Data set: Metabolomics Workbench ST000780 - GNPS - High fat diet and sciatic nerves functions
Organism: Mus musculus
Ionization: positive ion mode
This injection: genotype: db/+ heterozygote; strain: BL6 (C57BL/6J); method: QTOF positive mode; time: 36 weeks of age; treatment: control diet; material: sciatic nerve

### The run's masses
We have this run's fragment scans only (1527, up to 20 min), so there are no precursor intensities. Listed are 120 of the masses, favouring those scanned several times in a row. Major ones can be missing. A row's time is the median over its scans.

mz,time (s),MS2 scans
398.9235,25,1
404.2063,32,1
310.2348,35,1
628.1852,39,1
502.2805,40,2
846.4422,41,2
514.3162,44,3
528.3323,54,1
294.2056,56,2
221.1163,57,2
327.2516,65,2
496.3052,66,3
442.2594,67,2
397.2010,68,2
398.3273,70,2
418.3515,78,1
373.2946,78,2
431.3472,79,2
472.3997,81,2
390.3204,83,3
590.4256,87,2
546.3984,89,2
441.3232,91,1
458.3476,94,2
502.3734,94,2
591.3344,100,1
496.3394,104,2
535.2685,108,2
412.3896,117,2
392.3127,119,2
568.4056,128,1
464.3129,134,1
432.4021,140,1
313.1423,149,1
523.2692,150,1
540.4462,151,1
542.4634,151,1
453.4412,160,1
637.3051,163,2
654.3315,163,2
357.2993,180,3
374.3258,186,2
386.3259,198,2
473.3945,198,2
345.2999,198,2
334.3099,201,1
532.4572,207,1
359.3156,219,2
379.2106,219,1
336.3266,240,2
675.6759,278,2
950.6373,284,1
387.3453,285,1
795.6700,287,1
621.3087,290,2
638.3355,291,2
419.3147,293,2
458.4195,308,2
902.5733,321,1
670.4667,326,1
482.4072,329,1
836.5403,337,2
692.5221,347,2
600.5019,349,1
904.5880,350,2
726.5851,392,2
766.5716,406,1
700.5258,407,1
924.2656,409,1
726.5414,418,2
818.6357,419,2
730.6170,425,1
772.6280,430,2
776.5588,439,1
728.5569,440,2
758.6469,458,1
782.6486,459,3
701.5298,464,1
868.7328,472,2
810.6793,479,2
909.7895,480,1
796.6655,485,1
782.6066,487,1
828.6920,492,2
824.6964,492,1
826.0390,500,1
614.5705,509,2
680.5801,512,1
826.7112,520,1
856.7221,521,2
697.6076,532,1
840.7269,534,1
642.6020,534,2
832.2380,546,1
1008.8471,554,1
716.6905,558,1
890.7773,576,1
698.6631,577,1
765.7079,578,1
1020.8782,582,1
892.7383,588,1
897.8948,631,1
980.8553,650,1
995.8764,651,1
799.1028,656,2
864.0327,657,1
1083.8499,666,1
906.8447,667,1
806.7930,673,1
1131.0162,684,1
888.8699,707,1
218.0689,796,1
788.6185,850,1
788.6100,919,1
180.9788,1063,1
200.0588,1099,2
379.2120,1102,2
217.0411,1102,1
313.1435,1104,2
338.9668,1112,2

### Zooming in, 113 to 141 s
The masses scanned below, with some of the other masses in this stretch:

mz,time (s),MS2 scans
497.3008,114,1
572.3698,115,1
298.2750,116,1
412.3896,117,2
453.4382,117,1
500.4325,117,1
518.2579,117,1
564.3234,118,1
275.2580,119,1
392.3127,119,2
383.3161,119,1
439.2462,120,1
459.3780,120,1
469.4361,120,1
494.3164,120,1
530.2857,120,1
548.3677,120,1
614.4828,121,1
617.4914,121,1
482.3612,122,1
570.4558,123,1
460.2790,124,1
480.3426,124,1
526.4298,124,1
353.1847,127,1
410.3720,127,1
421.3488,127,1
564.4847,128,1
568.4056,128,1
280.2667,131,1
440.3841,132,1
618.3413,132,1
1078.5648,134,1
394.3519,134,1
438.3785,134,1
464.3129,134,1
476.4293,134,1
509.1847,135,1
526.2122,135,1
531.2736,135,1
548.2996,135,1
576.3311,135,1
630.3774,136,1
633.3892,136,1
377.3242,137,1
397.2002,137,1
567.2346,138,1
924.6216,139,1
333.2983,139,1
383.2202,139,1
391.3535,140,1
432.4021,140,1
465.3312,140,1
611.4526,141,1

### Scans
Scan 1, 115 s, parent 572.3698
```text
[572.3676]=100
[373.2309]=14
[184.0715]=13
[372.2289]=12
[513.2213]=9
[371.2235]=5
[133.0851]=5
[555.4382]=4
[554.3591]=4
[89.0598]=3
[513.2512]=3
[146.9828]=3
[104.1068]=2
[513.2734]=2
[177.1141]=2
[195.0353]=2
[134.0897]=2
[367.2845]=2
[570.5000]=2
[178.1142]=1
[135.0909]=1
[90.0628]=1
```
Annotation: Losses from the precursor: H2O to 554.3591. Small ions: 104.1068 C5H14NO+, 89.0598 C4H9O2+. No formula scored well. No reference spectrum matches.

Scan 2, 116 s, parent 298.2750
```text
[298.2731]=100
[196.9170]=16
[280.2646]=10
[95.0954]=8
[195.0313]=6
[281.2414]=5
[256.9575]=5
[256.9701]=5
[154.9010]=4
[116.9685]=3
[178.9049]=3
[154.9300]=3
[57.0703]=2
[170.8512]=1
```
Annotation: Ion formula probably C18H36NO2+. This scan alone may not settle the call.

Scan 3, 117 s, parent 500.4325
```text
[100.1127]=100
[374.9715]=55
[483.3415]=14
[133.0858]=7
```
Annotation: Ion formula probably C29H58NO5+. This scan alone may not settle the call. Estimated probability 0.74.
Peak assignments:
- m/z 100.1127 C6H14N+

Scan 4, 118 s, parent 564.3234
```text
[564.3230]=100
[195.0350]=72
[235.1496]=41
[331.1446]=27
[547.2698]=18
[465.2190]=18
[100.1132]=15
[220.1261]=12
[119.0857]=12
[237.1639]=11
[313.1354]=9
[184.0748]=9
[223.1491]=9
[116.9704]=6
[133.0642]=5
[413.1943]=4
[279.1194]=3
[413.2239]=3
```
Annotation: Small ions: 119.0857 C9H11+, 100.1132 C6H14N+. No formula scored well. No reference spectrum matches.

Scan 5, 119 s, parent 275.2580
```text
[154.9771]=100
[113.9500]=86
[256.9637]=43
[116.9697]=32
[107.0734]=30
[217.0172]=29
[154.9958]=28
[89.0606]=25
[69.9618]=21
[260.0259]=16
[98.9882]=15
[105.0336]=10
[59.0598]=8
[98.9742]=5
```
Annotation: Small ions: 89.0606 C4H9O2+, 59.0598 C2H7N2+. No formula scored well. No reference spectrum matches.

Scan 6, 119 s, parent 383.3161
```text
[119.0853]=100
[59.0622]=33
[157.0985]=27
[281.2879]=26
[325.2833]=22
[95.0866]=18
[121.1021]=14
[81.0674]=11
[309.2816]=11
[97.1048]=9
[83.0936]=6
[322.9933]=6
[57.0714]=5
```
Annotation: Small ions: 121.1021 C9H13+, 95.0866 C7H11+. No formula scored well. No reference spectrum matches.

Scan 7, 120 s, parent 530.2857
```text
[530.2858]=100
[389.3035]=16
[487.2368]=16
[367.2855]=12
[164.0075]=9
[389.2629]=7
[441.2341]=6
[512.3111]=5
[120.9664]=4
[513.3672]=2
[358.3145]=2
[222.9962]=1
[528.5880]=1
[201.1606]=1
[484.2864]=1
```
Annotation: Ion formula probably C24H46NNaO8P+. This scan alone may not settle the call.

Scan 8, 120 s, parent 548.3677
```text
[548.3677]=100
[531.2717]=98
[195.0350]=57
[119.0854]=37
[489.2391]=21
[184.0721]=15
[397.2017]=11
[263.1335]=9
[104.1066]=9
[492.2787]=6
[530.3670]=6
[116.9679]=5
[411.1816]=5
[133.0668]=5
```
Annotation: Composition C28H55NO7P+; not identified further.

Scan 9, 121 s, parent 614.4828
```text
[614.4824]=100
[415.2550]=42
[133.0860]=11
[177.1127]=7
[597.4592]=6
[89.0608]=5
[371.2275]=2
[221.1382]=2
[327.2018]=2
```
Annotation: Ion C31H68NO10+, likely [M+NH4]+ of C31H64O10; structure open. Estimated probability 0.85.
Peak assignments:
- m/z 614.4824 C31H68NO10+ (precursor)
- m/z 597.4592 C31H65O10+
- m/z 415.2550 C18H39O10+
- m/z 371.2275 C16H35O9+
- m/z 327.2018 C14H31O8+
- m/z 221.1382 C10H21O5+
- m/z 177.1127 C8H17O4+
- m/z 133.0860 C6H13O3+
- m/z 89.0608 C4H9O2+
Ranked candidates for C31H64O10 [M+NH4]+:
- CCCCCCCCCCCCCOCCOCCOCCOCCOCCOCCOCCOCCOCCO, p=0.05
- CCCCCCCC(CCCCC)OCCOCCOCCOCCOCCOCCOCCOCCOCCO, p=0.05
- CCCCCCCCCCCC(C)OCCOCCOCCOCCOCCOCCOCCOCCOCCO (in silico), p=0.03
- not listed, p=0.87

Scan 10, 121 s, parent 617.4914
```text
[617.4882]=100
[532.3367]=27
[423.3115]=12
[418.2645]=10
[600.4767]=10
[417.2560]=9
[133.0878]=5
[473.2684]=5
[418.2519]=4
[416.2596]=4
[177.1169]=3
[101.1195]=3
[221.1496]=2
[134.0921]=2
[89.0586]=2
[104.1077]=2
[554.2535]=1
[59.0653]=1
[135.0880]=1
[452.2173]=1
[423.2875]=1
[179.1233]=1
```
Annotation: Small ions: 104.1077 C5H14NO+, 89.0586 C4H9O2+. No formula scored well. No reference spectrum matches.

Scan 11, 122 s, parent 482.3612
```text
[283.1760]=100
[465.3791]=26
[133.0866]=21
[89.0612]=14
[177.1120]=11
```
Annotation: Ion formula probably C24H53NO6P+.

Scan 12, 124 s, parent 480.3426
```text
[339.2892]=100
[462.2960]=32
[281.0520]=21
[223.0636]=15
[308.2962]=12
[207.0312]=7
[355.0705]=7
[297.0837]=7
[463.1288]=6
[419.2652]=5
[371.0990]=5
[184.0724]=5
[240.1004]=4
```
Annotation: Tentatively the lipid LPE O-19:1 (C24H50NO6P, [M+H]+). Estimated probability 0.60.
Peak assignments:
- m/z 339.2892 C21H39O3+
- m/z 308.2962 C20H38NO+
- m/z 240.1004 C8H19NO5P+
- m/z 184.0724 C5H15NO4P+

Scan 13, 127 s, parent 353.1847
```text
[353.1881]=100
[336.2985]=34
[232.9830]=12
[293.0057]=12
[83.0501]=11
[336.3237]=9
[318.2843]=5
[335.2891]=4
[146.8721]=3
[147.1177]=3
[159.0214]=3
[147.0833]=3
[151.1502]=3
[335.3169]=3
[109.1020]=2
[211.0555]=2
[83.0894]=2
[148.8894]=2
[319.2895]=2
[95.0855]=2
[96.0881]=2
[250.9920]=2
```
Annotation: Small ions: 147.1177 C11H15+, 109.1020 C8H13+, 95.0855 C7H11+, 83.0501 C5H7O+. No formula scored well. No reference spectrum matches.

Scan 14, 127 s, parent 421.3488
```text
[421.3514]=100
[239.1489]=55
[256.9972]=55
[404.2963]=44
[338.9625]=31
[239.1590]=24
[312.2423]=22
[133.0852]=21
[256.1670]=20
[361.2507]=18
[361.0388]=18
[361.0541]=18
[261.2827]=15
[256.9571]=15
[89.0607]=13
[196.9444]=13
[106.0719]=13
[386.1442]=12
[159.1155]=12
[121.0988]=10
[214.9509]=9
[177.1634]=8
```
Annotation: Ion formula probably C23H49O6+. This scan alone may not settle the call.

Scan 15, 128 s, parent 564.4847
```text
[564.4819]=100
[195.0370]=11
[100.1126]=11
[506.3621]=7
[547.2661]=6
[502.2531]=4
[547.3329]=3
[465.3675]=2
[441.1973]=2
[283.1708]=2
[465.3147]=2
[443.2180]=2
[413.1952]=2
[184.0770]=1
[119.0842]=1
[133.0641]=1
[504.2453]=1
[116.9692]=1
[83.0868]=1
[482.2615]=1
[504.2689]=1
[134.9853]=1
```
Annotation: Small ions: 100.1126 C6H14N+, 83.0868 C6H11+. No formula scored well. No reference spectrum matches.

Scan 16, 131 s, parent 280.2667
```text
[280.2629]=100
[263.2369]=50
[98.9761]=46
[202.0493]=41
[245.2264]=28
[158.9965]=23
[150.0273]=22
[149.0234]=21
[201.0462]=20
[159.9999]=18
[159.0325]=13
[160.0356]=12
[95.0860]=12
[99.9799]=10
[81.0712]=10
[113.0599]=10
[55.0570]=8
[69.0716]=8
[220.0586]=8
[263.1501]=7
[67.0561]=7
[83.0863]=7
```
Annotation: Small ions: 81.0712 C6H9+. No formula scored well. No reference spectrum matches.

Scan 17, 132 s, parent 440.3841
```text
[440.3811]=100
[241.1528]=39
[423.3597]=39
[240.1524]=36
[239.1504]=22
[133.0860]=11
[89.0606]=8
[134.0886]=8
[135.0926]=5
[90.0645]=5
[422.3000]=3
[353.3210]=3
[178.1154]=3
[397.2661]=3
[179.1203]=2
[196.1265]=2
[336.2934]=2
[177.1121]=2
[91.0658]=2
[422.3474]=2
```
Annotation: Ion formula probably C23H52NO6+. What was isolated is the M+2 isotope of that ion.

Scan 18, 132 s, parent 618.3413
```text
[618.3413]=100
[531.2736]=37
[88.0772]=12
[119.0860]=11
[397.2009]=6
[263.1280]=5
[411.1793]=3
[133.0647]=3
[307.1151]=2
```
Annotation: Small ions: 119.0860 C9H11+, 88.0772 C4H10NO+. Tentative formulas, best first: C37H48NO7+ 0.26; C30H53NO10P+ 0.09. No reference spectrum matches.

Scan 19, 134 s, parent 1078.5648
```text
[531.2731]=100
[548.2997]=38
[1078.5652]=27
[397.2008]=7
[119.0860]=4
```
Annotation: Ion formula probably C66H80NO12+. This ion alone may not settle the call. Much of the strong signal is not assigned to this ion.

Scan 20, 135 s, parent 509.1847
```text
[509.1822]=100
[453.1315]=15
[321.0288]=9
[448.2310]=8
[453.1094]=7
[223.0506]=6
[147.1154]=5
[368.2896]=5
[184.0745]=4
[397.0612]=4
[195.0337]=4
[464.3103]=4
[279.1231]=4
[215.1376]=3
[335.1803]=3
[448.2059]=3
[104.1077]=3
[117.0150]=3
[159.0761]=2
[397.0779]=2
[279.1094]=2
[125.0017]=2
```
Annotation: Small ions: 104.1077 C5H14NO+. No formula scored well. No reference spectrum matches.

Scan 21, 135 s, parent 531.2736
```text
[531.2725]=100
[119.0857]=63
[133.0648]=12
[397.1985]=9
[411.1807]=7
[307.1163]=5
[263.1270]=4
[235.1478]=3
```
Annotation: Ion formula probably C33H39O6+. This ion alone may not settle the call. Estimated probability 0.87.
Peak assignments:
- m/z 531.2725 C33H39O6+ (precursor)
- m/z 411.1807 C24H27O6+
- m/z 397.1985 C31H25+
- m/z 307.1163 C16H19O6+
- m/z 263.1270 C15H19O4+
- m/z 235.1478 C18H19+
- m/z 133.0648 C9H9O+
- m/z 119.0857 C9H11+

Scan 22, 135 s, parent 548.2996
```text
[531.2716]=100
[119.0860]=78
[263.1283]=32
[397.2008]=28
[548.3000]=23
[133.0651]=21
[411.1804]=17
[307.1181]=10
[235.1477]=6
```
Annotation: Ion C33H42NO6+, likely [M+NH4]+ of C33H38O6; structure open. Estimated probability 0.90.
Peak assignments:
- m/z 548.3000 C33H42NO6+ (precursor)
- m/z 531.2716 C33H39O6+
- m/z 411.1804 C24H27O6+
- m/z 397.2008 C24H29O5+
- m/z 307.1181 C16H19O6+
- m/z 263.1283 C15H19O4+
- m/z 235.1477 C18H19+
- m/z 133.0651 C9H9O+
- m/z 119.0860 C9H11+

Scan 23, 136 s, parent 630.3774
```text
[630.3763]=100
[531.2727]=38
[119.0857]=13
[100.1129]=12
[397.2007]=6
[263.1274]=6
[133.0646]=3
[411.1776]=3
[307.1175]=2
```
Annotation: Small ions: 119.0857 C9H11+, 100.1129 C6H14N+. Tentative formulas, best first: C32H57NO9P+ 0.09. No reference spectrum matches.

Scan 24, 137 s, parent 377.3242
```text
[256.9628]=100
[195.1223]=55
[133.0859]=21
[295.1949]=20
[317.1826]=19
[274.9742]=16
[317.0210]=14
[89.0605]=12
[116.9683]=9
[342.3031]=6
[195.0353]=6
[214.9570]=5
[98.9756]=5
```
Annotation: Ion formula probably C21H45O5+.

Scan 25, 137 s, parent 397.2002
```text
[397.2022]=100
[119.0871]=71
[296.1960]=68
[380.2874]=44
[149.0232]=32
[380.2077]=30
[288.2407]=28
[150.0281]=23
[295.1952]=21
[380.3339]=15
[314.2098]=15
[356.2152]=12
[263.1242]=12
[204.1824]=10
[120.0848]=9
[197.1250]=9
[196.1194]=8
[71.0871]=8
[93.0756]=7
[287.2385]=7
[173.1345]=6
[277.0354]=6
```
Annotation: Ion formula probably C22H30NaO5+. This scan alone may not settle the call.

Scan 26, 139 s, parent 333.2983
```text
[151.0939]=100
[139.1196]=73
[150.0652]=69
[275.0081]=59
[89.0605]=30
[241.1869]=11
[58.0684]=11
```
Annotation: Ion formula probably C19H41O4+.

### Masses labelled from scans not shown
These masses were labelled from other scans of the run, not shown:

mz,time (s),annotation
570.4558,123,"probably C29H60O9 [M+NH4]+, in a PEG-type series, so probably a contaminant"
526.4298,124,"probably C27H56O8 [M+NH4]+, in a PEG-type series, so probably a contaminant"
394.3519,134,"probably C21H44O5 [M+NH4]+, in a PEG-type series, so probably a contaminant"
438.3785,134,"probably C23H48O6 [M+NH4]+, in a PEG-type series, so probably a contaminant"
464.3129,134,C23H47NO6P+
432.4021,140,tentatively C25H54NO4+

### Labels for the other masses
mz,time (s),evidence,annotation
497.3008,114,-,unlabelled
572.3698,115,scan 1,unlabelled
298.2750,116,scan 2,tentatively C18H36NO2+
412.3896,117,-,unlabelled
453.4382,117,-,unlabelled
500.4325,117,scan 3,tentatively C29H58NO5+
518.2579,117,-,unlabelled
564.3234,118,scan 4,unlabelled
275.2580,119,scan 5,unlabelled
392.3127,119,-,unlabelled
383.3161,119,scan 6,unlabelled
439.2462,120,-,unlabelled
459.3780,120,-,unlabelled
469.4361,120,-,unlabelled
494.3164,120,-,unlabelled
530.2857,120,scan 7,tentatively C24H46NNaO8P+
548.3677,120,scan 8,probably C28H55NO7P+
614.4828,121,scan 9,"probably C31H64O10 [M+NH4]+, in a PEG-type series, so probably a contaminant"
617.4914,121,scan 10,unlabelled
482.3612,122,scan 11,tentatively C24H53NO6P+
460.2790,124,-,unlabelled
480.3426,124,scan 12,"tentatively LPE O-19:1, C24H50NO6P [M+H]+"
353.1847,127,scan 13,unlabelled
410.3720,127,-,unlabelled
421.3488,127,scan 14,tentatively C23H49O6+
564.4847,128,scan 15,unlabelled
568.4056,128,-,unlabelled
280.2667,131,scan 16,unlabelled
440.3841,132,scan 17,perhaps an isotope peak of C23H52NO6+
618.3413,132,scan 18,unlabelled
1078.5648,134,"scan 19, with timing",probably [2M+NH4]+ of the molecule that gives 548.2996 (C33H38O6)
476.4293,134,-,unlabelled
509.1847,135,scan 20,unlabelled
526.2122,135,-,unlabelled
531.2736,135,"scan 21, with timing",probably [M+H]+ of the molecule that gives 548.2996 (C33H38O6)
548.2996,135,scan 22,probably C33H38O6 [M+NH4]+
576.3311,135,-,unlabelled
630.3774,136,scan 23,unlabelled
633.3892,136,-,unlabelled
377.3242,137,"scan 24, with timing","probably [M+H]+ of the molecule that gives 394.3519 (C21H44O5), in a PEG-type series, so probably a contaminant"
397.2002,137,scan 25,tentatively C22H30NaO5+
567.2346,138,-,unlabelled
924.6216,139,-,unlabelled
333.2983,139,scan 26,tentatively C19H41O4+
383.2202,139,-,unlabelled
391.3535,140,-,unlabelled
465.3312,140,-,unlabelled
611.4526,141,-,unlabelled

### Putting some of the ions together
- At 134 s, 2 masses probably come from one molecule, C21H44O5, in a PEG-type series, so probably a contaminant: 394.3519 [M+NH4]+ and 377.3242 [M+H]+.
- At 135 s, 3 masses probably come from one molecule, C33H38O6: 548.2996 [M+NH4]+, 531.2736 [M+H]+ and 1078.5648 [2M+NH4]+.